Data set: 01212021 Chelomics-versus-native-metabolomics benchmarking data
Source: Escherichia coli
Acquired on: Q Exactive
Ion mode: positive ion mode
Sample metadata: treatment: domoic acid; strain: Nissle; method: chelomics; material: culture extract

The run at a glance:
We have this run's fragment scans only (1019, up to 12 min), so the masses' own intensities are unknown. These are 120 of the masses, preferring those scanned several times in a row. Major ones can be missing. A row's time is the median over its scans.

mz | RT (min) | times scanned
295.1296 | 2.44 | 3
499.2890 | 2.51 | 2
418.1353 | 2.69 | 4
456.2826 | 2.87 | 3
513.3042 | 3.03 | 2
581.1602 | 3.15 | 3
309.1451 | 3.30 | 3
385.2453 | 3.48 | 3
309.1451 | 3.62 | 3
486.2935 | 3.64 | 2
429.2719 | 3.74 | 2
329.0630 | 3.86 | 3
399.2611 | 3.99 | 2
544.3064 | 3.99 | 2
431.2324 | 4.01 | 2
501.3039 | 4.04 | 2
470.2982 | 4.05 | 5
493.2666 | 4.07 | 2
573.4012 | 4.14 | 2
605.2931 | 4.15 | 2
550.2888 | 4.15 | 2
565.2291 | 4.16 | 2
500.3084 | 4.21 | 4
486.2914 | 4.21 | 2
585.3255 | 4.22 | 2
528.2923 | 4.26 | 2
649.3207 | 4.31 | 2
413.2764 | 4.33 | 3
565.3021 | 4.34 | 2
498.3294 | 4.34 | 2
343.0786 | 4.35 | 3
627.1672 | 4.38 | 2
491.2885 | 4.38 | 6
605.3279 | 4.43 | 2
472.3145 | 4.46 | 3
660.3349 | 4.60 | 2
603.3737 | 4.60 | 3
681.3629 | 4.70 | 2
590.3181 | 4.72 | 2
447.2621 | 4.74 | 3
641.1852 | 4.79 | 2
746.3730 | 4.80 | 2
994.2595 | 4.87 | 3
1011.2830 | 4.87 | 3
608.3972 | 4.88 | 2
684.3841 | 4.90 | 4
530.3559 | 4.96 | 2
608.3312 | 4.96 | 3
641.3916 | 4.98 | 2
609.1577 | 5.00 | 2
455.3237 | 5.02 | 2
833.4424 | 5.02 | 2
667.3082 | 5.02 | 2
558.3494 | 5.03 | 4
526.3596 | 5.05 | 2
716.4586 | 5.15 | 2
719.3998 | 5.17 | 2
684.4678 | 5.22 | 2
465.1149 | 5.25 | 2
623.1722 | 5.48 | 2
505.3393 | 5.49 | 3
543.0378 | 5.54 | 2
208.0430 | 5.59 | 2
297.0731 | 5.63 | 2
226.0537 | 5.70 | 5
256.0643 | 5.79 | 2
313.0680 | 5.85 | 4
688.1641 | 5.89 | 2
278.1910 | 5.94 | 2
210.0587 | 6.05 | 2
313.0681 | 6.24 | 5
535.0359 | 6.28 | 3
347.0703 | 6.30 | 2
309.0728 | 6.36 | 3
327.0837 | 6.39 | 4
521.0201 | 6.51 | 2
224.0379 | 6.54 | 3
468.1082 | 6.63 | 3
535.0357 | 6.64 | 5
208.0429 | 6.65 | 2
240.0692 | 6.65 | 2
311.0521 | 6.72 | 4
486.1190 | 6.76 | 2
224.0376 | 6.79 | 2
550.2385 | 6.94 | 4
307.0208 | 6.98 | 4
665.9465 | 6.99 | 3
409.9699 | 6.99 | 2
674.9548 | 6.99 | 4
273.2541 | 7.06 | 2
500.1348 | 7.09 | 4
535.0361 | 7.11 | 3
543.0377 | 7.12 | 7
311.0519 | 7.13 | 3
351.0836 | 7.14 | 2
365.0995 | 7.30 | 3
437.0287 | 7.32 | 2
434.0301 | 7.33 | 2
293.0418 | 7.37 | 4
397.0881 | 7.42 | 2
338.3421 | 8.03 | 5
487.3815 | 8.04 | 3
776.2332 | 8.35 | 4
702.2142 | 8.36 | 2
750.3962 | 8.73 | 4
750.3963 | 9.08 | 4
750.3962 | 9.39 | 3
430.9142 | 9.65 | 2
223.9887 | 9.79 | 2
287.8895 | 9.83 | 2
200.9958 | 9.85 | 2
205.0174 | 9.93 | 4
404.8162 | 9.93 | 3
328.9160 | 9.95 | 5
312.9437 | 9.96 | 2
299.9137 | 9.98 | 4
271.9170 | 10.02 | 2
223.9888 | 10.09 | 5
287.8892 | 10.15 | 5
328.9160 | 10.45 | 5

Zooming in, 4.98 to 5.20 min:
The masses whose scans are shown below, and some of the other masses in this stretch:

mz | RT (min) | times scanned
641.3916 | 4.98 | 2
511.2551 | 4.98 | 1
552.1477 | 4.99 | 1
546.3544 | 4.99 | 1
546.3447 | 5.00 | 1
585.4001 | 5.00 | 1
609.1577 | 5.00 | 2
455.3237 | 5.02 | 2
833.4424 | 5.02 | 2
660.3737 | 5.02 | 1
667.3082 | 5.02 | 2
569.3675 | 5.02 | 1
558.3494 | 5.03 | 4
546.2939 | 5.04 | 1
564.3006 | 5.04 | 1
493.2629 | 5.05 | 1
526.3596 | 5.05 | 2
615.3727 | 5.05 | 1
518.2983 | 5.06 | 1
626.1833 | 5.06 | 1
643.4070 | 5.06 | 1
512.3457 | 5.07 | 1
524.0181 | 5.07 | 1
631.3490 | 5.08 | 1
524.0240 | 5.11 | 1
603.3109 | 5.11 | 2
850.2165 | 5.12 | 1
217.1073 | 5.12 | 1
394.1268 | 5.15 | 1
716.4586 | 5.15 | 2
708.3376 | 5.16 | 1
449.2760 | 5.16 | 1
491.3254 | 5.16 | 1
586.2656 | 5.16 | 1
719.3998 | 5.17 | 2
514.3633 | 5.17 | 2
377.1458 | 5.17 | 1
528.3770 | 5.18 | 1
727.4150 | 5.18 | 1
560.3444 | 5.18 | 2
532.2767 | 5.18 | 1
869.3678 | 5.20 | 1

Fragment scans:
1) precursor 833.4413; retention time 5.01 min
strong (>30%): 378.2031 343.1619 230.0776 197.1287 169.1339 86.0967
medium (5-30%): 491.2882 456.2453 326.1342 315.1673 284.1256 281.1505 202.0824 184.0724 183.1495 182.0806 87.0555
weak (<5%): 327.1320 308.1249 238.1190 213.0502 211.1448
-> Ion C39H61N8O12+, likely [M+H]+ of C39H60N8O12; structure open.
Annotated peaks: 86.0967: C5H12N+; 87.0555: C3H7N2O+; 169.1339: C9H17N2O+; 182.0806: C9H12NO3+; 183.1495: C10H19N2O+; 197.1287: C10H17N2O2+; 202.0824: C7H12N3O4+; 211.1448: C11H19N2O2+; 213.0502: C8H9N2O5+; 230.0776: C8H12N3O5+; 238.1190: C11H16N3O3+; 326.1342: C14H20N3O6+; 327.1320: C14H15N8O2+

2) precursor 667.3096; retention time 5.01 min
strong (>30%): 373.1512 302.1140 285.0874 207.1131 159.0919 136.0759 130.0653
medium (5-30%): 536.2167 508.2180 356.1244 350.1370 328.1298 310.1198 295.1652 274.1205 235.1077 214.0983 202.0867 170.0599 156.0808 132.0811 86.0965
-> Ion C33H43N6O9+, likely [M+H]+ of C33H42N6O9; structure open. Class: Polypeptides.
Annotated peaks: 86.0965: C5H12N+; 130.0653: C9H8N+; 132.0811: C9H10N+; 136.0759: C8H10NO+; 156.0808: C11H10N+; 159.0919: C10H11N2+; 170.0599: C11H8NO+; 202.0867: C12H12NO2+; 207.1131: C11H15N2O2+; 214.0983: C12H12N3O+; 235.1077: C12H15N2O3+; 285.0874: C15H13N2O4+; 295.1652: C15H23N2O4+; 302.1140: C15H16N3O4+; 310.1198: C17H16N3O3+; 328.1298: C17H18N3O4+; 356.1244: C18H18N3O5+; 508.2180: C26H30N5O6+

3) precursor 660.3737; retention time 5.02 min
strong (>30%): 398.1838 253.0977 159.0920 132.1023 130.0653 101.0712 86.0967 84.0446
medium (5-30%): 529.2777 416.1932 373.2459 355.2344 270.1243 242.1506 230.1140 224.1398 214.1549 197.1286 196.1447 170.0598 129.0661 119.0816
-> Ion C32H50N7O8+, likely [M+H]+ of C32H49N7O8; structure open.
Annotated peaks: 84.0446: C4H6NO+; 86.0967: C5H12N+; 101.0712: C4H9N2O+; 119.0816: C4H11N2O2+; 129.0661: C5H9N2O2+; 130.0653: C9H8N+; 132.1023: C6H14NO2+; 159.0920: C10H11N2+; 170.0598: C11H8NO+; 196.1447: C10H18N3O+; 197.1286: C10H17N2O2+; 214.1549: C10H20N3O2+; 224.1398: C11H18N3O2+; 230.1140: C9H16N3O4+; 242.1506: C11H20N3O3+; 253.0977: C15H13N2O2+; 270.1243: C15H16N3O2+; 373.2459: C17H33N4O5+; 398.1838: C20H24N5O4+; 416.1932: C20H26N5O5+; 529.2777: C26H37N6O6+

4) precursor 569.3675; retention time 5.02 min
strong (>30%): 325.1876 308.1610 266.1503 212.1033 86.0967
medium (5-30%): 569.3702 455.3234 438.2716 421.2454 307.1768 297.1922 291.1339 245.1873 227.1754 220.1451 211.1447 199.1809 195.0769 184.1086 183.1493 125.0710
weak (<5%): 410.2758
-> Ion C27H49N6O7+, likely [M+H]+ of C27H48N6O7; structure open.
Annotated peaks: 86.0967: C5H12N+; 125.0710: C6H9N2O+; 183.1493: C10H19N2O+; 184.1086: C8H14N3O2+; 195.0769: C9H11N2O3+; 199.1809: C11H23N2O+; 211.1447: C11H19N2O2+; 212.1033: C9H14N3O3+; 220.1451: C12H18N3O+; 227.1754: C12H23N2O2+; 245.1873: C12H25N2O3+; 266.1503: C13H20N3O3+; 291.1339: C15H19N2O4+; 308.1610: C15H22N3O4+; 325.1876: C15H25N4O4+; 410.2758: C20H36N5O4+; 421.2454: C21H33N4O5+; 438.2716: C21H36N5O5+; 455.3234: C23H43N4O5+; 569.3702: C27H49N6O7+ precursor

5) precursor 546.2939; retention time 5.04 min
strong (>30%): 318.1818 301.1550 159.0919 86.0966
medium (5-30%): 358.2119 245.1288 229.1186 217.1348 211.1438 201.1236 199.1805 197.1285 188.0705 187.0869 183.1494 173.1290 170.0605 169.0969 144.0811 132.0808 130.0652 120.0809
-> The ion is C27H40N5O7+. This ion alone may not settle the call.
Annotated peaks: 86.0966: C5H12N+; 120.0809: C8H10N+; 130.0652: C9H8N+; 132.0808: C9H10N+; 144.0811: C10H10N+; 159.0919: C10H11N2+; 169.0969: C8H13N2O2+; 170.0605: C11H8NO+; 173.1290: C8H17N2O2+; 183.1494: C10H19N2O+; 187.0869: C11H11N2O+; 188.0705: C11H10NO2+; 197.1285: C10H17N2O2+; 199.1805: C11H23N2O+; 201.1236: C9H17N2O3+; 211.1438: C11H19N2O2+; 217.1348: C13H17N2O+; 229.1186: C10H17N2O4+; 245.1288: C14H17N2O2+; 301.1550: C17H21N2O3+; 318.1818: C17H24N3O3+; 358.2119: C20H28N3O3+

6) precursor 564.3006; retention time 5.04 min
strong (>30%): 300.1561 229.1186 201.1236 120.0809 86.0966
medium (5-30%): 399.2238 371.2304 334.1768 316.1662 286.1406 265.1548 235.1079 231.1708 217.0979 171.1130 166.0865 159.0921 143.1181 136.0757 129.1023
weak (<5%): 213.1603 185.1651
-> Ion C27H42N5O8+, likely [M+H]+ of C27H41N5O8; structure open.
Annotated peaks: 86.0966: C5H12N+; 120.0809: C8H10N+; 129.1023: C6H13N2O+; 136.0757: C8H10NO+; 143.1181: C7H15N2O+; 159.0921: C10H11N2+; 166.0865: C9H12NO2+; 171.1130: C8H15N2O2+; 185.1651: C10H21N2O+; 201.1236: C9H17N2O3+; 217.0979: C12H13N2O2+; 229.1186: C10H17N2O4+; 231.1708: C11H23N2O3+; 235.1079: C12H15N2O3+; 265.1548: C14H21N2O3+; 286.1406: C12H20N3O5+; 300.1561: C13H22N3O5+; 316.1662: C17H22N3O3+; 334.1768: C17H24N3O4+; 371.2304: C17H31N4O5+; 399.2238: C18H31N4O6+

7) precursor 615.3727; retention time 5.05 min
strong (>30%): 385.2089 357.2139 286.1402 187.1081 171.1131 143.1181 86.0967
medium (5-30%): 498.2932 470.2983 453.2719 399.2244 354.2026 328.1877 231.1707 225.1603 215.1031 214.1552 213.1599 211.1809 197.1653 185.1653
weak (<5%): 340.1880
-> Ion C28H51N6O9+, likely [M+H]+ of C28H50N6O9; structure open. Class: Carboxylic acids and derivatives.
Annotated peaks: 86.0967: C5H12N+; 143.1181: C7H15N2O+; 171.1131: C8H15N2O2+; 185.1653: C10H21N2O+; 187.1081: C8H15N2O3+; 197.1653: C11H21N2O+; 211.1809: C12H23N2O+; 213.1599: C11H21N2O2+; 214.1552: C10H20N3O2+; 215.1031: C9H15N2O4+; 225.1603: C12H21N2O2+; 231.1707: C11H23N2O3+; 286.1402: C12H20N3O5+; 328.1877: C15H26N3O5+; 340.1880: C16H26N3O5+; 354.2026: C17H28N3O5+; 385.2089: C17H29N4O6+; 399.2244: C18H31N4O6+; 453.2719: C22H37N4O6+; 470.2983: C22H40N5O6+; 498.2932: C23H40N5O7+

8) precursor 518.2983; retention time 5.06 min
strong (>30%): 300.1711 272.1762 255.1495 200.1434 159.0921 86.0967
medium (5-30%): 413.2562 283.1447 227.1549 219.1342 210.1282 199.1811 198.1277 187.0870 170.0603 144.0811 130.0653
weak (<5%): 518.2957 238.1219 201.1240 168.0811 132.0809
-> Ion C26H40N5O6+, likely [M+H]+ of C26H39N5O6; structure open. Class: Polypeptides.
Annotated peaks: 86.0967: C5H12N+; 130.0653: C9H8N+; 132.0809: C9H10N+; 144.0811: C10H10N+; 159.0921: C10H11N2+; 168.0811: C12H10N+; 170.0603: C11H8NO+; 187.0870: C11H11N2O+; 198.1277: C14H16N+; 199.1811: C11H23N2O+; 200.1434: C14H18N+; 201.1240: C9H17N2O3+; 210.1282: C15H16N+; 219.1342: C9H19N2O4+; 227.1549: C15H19N2+; 255.1495: C16H19N2O+; 272.1762: C16H22N3O+; 283.1447: C17H19N2O2+; 300.1711: C17H22N3O2+; 413.2562: C23H33N4O3+; 518.2957: C26H40N5O6+ precursor

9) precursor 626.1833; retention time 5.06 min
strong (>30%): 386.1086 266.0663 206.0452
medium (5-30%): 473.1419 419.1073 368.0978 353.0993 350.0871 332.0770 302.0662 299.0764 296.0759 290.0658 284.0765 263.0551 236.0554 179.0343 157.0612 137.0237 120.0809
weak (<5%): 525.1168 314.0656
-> Formula candidates: C26H32N3O15+ 0.65. The first would be C26H31N3O15 as [M+H]+. If C26H32N3O15+: fragment formulas: 525.1168 C25H21N2O11+, 473.1419 C19H25N2O12+, 419.1073 C19H19N2O9+, 386.1086 C16H20NO10+, 368.0978 C16H18NO9+, 353.0993 C15H17N2O8+, 350.0871 C16H16NO8+, 332.0770 C16H14NO7+, 314.0656 C16H12NO6+, 302.0662 C15H12NO6+, 299.0764 C13H15O8+, 296.0759 C13H14NO7+, 290.0658 C14H12NO6+, 284.0765 C12H14NO7+, 266.0663 C12H12NO6+, 263.0551 C13H11O6+, 236.0554 C11H10NO5+, 206.0452 C10H8NO4+, 179.0343 C9H7O4+, 157.0612 C6H9N2O3+, 137.0237 C7H5O3+, 120.0809 C8H10N+. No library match.

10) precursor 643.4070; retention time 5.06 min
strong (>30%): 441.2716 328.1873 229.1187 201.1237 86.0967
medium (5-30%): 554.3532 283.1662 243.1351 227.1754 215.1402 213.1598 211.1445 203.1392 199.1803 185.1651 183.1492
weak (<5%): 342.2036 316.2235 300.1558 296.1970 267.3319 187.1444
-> Low-mass fragments fit 86.0967 C5H12N+. Often a marker: 86.0967 (leucine or isoleucine immonium); isomers are possible. Formula candidates: C35H55N4O7+ 0.09. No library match.

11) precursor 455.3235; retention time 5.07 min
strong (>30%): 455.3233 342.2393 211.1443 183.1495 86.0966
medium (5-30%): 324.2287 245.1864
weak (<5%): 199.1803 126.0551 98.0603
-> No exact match. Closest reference: diprotin A, CCC(C)C(N)C(=O)N1CCCC1C(=O)NC(C(=O)O)C(C)CC ([M+H]+ 342.2387), shifted by +113.0841 (+C6H11NO). (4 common, 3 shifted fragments) Ion C23H43N4O5+, neutral C23H42N4O5. Suggests a leucine or isoleucine residue added. The formula is firmer than the structure.
Annotated peaks: 86.0966: C5H12N+; 98.0603: C5H8NO+; 126.0551: C6H8NO2+; 183.1495: C10H19N2O+; 199.1803: C11H23N2O+; 211.1443: C11H19N2O2+; 245.1864: C12H25N2O3+; 324.2287: C17H30N3O3+; 342.2393: C17H32N3O4+; 455.3233: C23H43N4O5+ precursor

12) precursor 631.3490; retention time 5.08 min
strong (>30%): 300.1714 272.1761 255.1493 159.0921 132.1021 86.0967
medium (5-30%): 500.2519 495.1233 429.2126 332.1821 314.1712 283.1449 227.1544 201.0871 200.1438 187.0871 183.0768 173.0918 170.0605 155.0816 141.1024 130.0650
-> Ion C31H47N6O8+, likely [M+H]+ of C31H46N6O8; structure open.
Annotated peaks: 86.0967: C5H12N+; 130.0650: C9H8N+; 132.1021: C6H14NO2+; 141.1024: C7H13N2O+; 155.0816: C7H11N2O2+; 159.0921: C10H11N2+; 170.0605: C11H8NO+; 173.0918: C7H13N2O3+; 183.0768: C8H11N2O3+; 187.0871: C11H11N2O+; 200.1438: C14H18N+; 201.0871: C8H13N2O4+; 227.1544: C15H19N2+; 255.1493: C16H19N2O+; 272.1761: C16H22N3O+; 283.1449: C17H19N2O2+; 300.1714: C17H22N3O2+; 314.1712: C14H24N3O5+; 332.1821: C14H26N3O6+; 429.2126: C22H29N4O5+; 500.2519: C25H34N5O6+

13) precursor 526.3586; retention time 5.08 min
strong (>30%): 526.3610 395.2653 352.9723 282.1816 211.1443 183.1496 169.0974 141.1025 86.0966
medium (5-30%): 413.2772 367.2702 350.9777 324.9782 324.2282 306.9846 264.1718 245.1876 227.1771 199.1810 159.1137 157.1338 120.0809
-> Ion C26H48N5O6+, likely [M+H]+ of C26H47N5O6; structure open. Class: Polypeptides.
Annotated peaks: 86.0966: C5H12N+; 120.0809: C8H10N+; 141.1025: C7H13N2O+; 157.1338: C8H17N2O+; 159.1137: C7H15N2O2+; 169.0974: C8H13N2O2+; 183.1496: C10H19N2O+; 199.1810: C11H23N2O+; 211.1443: C11H19N2O2+; 264.1718: C14H22N3O2+; 282.1816: C14H24N3O3+; 324.2282: C17H30N3O3+; 367.2702: C19H35N4O3+; 395.2653: C20H35N4O4+; 413.2772: C20H37N4O5+; 526.3610: C26H48N5O6+ precursor
Structure candidates for C26H47N5O6 [M+H]+, most likely first: CC(C)CC(N)C(=O)N1CCCC1C(=O)NC(C)C(=O)NC(CC(C)C)C(=O)NC(CC(C)C)C(=O)O 0.12; something else 0.88

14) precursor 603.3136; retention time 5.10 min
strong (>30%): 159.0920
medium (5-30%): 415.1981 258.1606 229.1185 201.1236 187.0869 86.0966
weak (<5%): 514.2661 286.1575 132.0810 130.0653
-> Best ion formula, uncertain: C29H43N6O8+.
Annotated peaks: 86.0966: C5H12N+; 159.0920: C10H11N2+; 187.0869: C11H11N2O+; 201.1236: C9H17N2O3+; 229.1185: C10H17N2O4+; 258.1606: C15H20N3O+; 415.1981: C21H27N4O5+

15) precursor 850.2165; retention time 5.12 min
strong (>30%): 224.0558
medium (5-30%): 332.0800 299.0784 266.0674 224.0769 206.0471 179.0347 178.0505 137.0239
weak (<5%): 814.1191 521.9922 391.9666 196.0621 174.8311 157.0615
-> [M+H]+ of C36H39N3O21; a weak lead is O=C(NC(COC(=O)C(COC(=O)C(CO)NC(=O)c1cccc(O)c1O)NC(=O)c1cccc(O)c1O)C(=O)O)c1cc(C2OC(CO)C(O)C(O)C2O)cc(O)c1O or something close to it. Class: Peptidomimetics.
Annotated peaks: 137.0239: C7H5O3+; 157.0615: C6H9N2O3+; 178.0505: C9H8NO3+; 179.0347: C9H7O4+; 224.0558: C10H10NO5+; 224.0769: C7H14NO7+; 266.0674: C12H12NO6+
Structure candidates for C36H39N3O21 [M+H]+, most likely first: O=C(NC(COC(=O)C(COC(=O)C(CO)NC(=O)c1cccc(O)c1O)NC(=O)c1cccc(O)c1O)C(=O)O)c1cc(C2OC(CO)C(O)C(O)C2O)cc(O)c1O 0.17; something else 0.83

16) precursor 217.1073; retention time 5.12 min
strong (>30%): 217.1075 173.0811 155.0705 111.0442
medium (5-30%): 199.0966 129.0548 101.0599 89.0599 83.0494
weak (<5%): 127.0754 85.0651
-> [M+H]+ of C10H16O5; best candidate, uncertain: Lactone G (AA-DEG), O=C1CCCCC(=O)OCCOCCO1.
Annotated peaks: 83.0494: C5H7O+; 89.0599: C4H9O2+; 101.0599: C5H9O2+; 111.0442: C6H7O2+; 127.0754: C7H11O2+; 129.0548: C6H9O3+; 155.0705: C8H11O3+; 173.0811: C8H13O4+; 199.0966: C10H15O4+; 217.1075: C10H17O5+ precursor
Structure candidates for C10H16O5 [M+H]+, most likely first: Lactone G (AA-DEG), O=C1CCCCC(=O)OCCOCCO1 0.62; something else 0.38

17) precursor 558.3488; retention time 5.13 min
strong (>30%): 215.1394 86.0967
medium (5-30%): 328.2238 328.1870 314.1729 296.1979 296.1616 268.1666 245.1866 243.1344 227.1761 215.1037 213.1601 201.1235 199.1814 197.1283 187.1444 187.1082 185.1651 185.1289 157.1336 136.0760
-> Ion C26H48N5O8+, likely [M+H]+ of C26H47N5O8; structure open.
Annotated peaks: 86.0967: C5H12N+; 136.0760: C8H10NO+; 157.1336: C8H17N2O+; 185.1289: C9H17N2O2+; 185.1651: C10H21N2O+; 187.1082: C8H15N2O3+; 187.1444: C9H19N2O2+; 197.1283: C10H17N2O2+; 199.1814: C11H23N2O+; 201.1235: C9H17N2O3+; 213.1601: C11H21N2O2+; 215.1037: C9H15N2O4+; 215.1394: C10H19N2O3+; 227.1761: C12H23N2O2+; 243.1344: C11H19N2O4+; 245.1866: C12H25N2O3+; 268.1666: C13H22N3O3+; 296.1616: C14H22N3O4+; 296.1979: C15H26N3O3+; 328.1870: C15H26N3O5+; 328.2238: C16H30N3O4+

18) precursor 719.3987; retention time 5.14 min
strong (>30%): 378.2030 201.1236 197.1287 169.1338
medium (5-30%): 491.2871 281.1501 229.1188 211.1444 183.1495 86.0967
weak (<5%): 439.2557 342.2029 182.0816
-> Ion C35H55N6O10+, likely [M+H]+ of C35H54N6O10; structure open. Class: Polypeptides.
Annotated peaks: 86.0967: C5H12N+; 169.1338: C9H17N2O+; 182.0816: C9H12NO3+; 183.1495: C10H19N2O+; 197.1287: C10H17N2O2+; 201.1236: C9H17N2O3+; 211.1444: C11H19N2O2+; 229.1188: C10H17N2O4+; 342.2029: C16H28N3O5+; 378.2030: C19H28N3O5+

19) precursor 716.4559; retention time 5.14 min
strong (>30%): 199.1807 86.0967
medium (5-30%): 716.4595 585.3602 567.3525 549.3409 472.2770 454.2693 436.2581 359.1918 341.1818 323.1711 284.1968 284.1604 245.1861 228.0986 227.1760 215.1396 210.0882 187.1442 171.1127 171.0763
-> Ion C33H62N7O10+, likely [M+H]+ of C33H61N7O10; structure open. Class: Carboxylic acids and derivatives.
Annotated peaks: 86.0967: C5H12N+; 171.0763: C7H11N2O3+; 171.1127: C8H15N2O2+; 187.1442: C9H19N2O2+; 199.1807: C11H23N2O+; 210.0882: C9H12N3O3+; 215.1396: C10H19N2O3+; 227.1760: C12H23N2O2+; 245.1861: C12H25N2O3+; 284.1604: C13H22N3O4+; 284.1968: C14H26N3O3+; 454.2693: C23H38N2O7+•; 472.2770: C21H38N5O7+; 585.3602: C27H49N6O8+; 716.4595: C33H62N7O10+ precursor

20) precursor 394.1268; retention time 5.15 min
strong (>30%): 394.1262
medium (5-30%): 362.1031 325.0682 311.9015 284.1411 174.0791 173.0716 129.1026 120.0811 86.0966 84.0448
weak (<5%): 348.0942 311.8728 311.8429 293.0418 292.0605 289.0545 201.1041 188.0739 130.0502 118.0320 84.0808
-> Best ion formula, uncertain: C18H24N3O3S2+.
Annotated peaks: 84.0448: C4H6NO+; 84.0808: C5H10N+; 86.0966: C5H12N+; 118.0320: C4H8NOS+; 120.0811: C8H10N+; 129.1026: C6H13N2O+; 130.0502: C5H8NO3+; 173.0716: C10H9N2O+; 174.0791: C10H10N2O+•; 188.0739: C8H14NO2S+; 289.0545: C10H15N3O3S2+•; 293.0418: C13H13N2O2S2+; 325.0682: C14H17N2O3S2+; 394.1262: C18H24N3O3S2+ precursor

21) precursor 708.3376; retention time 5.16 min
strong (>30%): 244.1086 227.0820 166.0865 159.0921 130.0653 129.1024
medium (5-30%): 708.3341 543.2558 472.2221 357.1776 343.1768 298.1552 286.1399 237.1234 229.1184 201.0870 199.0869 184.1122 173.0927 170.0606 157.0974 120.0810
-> Ion C35H46N7O9+, likely [M+H]+ of C35H45N7O9; structure open.
Annotated peaks: 120.0810: C8H10N+; 129.1024: C6H13N2O+; 130.0653: C9H8N+; 157.0974: C7H13N2O2+; 159.0921: C10H11N2+; 166.0865: C9H12NO2+; 170.0606: C11H8NO+; 173.0927: C7H13N2O3+; 184.1122: C13H14N+; 199.0869: C12H11N2O+; 201.0870: C8H13N2O4+; 227.0820: C13H11N2O2+; 229.1184: C10H17N2O4+; 237.1234: C12H17N2O3+; 244.1086: C13H14N3O2+; 286.1399: C12H20N3O5+; 298.1552: C17H20N3O2+; 357.1776: C15H25N4O6+; 543.2558: C26H35N6O7+; 708.3341: C35H46N7O9+ precursor
Structure candidates for C35H45N7O9 [M+H]+, most likely first: CC(NC(=O)C(CCC(=O)O)NC(=O)C(NC(=O)CNC(=O)C(N)Cc1c[nH]c2ccccc12)C(C)C)C(=O)NC(Cc1ccccc1)C(=O)O (in silico) 0.12; something else 0.88

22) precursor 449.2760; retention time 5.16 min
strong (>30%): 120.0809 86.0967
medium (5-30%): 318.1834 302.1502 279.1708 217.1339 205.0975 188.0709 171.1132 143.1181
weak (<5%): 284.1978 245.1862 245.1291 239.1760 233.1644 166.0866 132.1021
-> Ion C23H37N4O5+, likely [M+H]+ of C23H36N4O5; structure open.
Annotated peaks: 86.0967: C5H12N+; 120.0809: C8H10N+; 143.1181: C7H15N2O+; 166.0866: C9H12NO2+; 171.1132: C8H15N2O2+; 188.0709: C11H10NO2+; 205.0975: C11H13N2O2+; 217.1339: C13H17N2O+; 245.1291: C14H17N2O2+; 245.1862: C12H25N2O3+; 279.1708: C15H23N2O3+; 284.1978: C14H26N3O3+; 302.1502: C16H20N3O3+

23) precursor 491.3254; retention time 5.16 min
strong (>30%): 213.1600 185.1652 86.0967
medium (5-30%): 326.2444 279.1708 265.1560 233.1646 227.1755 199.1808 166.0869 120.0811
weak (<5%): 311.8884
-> Ion C26H43N4O5+, likely [M+H]+ of C26H42N4O5; structure open. Class: Polypeptides.
Annotated peaks: 86.0967: C5H12N+; 120.0811: C8H10N+; 166.0869: C9H12NO2+; 185.1652: C10H21N2O+; 199.1808: C11H23N2O+; 213.1600: C11H21N2O2+; 227.1755: C12H23N2O2+; 233.1646: C14H21N2O+; 265.1560: C14H21N2O3+; 279.1708: C15H23N2O3+; 326.2444: C17H32N3O3+
Structure candidates for C26H42N4O5 [M+H]+, most likely first: CC(C)CC(N)C(=O)NC(C(=O)NC(CC(C)C)C(=O)NC(Cc1ccccc1)C(=O)O)C(C)C (in silico) 0.06; CC(C)CC(N)C(=O)NC(CC(C)C)C(=O)NC(C(=O)NC(Cc1ccccc1)C(=O)O)C(C)C 0.05; something else 0.89

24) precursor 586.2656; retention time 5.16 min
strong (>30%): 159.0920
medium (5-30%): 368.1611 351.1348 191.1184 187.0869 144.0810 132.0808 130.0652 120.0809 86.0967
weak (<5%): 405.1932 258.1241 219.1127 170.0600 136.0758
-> Ion C32H36N5O6+, likely [M+H]+ of C32H35N5O6; structure open. Class: Polypeptides.
Annotated peaks: 86.0967: C5H12N+; 120.0809: C8H10N+; 130.0652: C9H8N+; 132.0808: C9H10N+; 136.0758: C8H10NO+; 144.0810: C10H10N+; 159.0920: C10H11N2+; 170.0600: C11H8NO+; 187.0869: C11H11N2O+; 191.1184: C11H15N2O+; 219.1127: C12H15N2O2+; 258.1241: C14H16N3O2+; 351.1348: C20H19N2O4+; 368.1611: C20H22N3O4+; 405.1932: C23H25N4O3+
Structure candidates for C32H35N5O6 [M+H]+, most likely first: CC(NC(=O)C(N)Cc1ccccc1)C(=O)NC(Cc1c[nH]c2ccccc12)C(=O)NC(Cc1ccc(O)cc1)C(=O)O (in silico) 0.21; something else 0.79

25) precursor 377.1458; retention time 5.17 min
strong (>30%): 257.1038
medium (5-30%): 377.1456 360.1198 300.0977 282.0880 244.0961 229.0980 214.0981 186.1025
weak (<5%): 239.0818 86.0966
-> Likely Riboflavin, Cc1cc2nc3c(=O)[nH]c(=O)nc-3n(CC(O)C(O)C(O)CO)c2cc1C (C17H20N4O6, [M+H]+). Class: Pteridines and derivatives.
Annotated peaks: 186.1025: C11H12N3+; 214.0981: C12H12N3O+; 229.0980: C13H13N2O2+; 239.0818: C14H11N2O2+; 257.1038: C13H13N4O2+; 282.0880: C15H12N3O3+; 300.0977: C15H14N3O4+; 360.1198: C17H18N3O6+; 377.1456: C17H21N4O6+ precursor
Structure candidates for C17H20N4O6 [M+H]+, most likely first: Riboflavin, Cc1cc2nc3c(=O)[nH]c(=O)nc-3n(CC(O)C(O)C(O)CO)c2cc1C 0.81; something else 0.19

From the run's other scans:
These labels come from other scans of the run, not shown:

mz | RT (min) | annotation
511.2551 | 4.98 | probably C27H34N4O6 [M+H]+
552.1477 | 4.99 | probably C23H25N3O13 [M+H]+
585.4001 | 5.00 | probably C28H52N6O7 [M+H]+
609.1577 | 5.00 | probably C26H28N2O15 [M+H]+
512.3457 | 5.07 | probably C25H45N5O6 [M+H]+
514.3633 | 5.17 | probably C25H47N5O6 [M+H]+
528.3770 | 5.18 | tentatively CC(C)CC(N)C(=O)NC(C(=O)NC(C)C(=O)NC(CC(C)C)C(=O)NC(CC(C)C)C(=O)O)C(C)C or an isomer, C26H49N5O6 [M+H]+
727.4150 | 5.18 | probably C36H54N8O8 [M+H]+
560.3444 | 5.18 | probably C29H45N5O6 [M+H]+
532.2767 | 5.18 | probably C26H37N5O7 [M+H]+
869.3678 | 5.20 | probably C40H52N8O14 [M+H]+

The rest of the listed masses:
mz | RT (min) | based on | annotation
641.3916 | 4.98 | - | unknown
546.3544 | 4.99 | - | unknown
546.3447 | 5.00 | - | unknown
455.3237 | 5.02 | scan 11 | probably C23H42N4O5 [M+H]+
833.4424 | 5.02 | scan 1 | probably C39H60N8O12 [M+H]+
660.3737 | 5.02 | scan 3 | probably C32H49N7O8 [M+H]+
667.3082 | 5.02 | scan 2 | probably C33H42N6O9 [M+H]+
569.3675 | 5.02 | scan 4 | probably C27H48N6O7 [M+H]+
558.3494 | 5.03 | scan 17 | probably C26H47N5O8 [M+H]+
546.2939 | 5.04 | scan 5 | probably C27H40N5O7+
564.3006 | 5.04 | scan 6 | probably C27H41N5O8 [M+H]+
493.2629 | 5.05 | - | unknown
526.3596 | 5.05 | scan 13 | probably C26H47N5O6 [M+H]+
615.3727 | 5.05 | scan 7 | probably C28H50N6O9 [M+H]+
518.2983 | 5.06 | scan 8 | probably C26H39N5O6 [M+H]+
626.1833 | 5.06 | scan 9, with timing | probably [M+NH4]+ of the molecule that gives 609.1577 (C26H28N2O15)
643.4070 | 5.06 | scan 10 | unknown
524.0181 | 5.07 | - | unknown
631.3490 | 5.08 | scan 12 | probably C31H46N6O8 [M+H]+
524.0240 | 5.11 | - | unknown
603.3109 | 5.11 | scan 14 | tentatively C29H43N6O8+
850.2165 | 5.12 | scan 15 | tentatively O=C(NC(COC(=O)C(COC(=O)C(CO)NC(=O)c1cccc(O)c1O)NC(=O)c1cccc(O)c1O)C(=O)O)c1cc(C2OC(CO)C(O)C(O)C2O)cc(O)c1O or an isomer, C36H39N3O21 [M+H]+
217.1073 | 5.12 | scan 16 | tentatively Lactone G (AA-DEG), C10H16O5 [M+H]+, usually a lab contaminant
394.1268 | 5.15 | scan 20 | tentatively C18H24N3O3S2+
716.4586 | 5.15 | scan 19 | probably C33H61N7O10 [M+H]+
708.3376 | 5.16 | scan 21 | probably C35H45N7O9 [M+H]+
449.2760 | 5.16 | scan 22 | probably C23H36N4O5 [M+H]+
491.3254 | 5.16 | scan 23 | probably C26H42N4O5 [M+H]+
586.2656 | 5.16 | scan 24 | probably C32H35N5O6 [M+H]+
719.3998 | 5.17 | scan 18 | probably C35H54N6O10 [M+H]+
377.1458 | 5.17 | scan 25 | likely Riboflavin, C17H20N4O6 [M+H]+

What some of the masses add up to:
- At 5.00 min, 2 masses probably come from one molecule, C26H28N2O15: 609.1577 [M+H]+ and 626.1833 [M+NH4]+.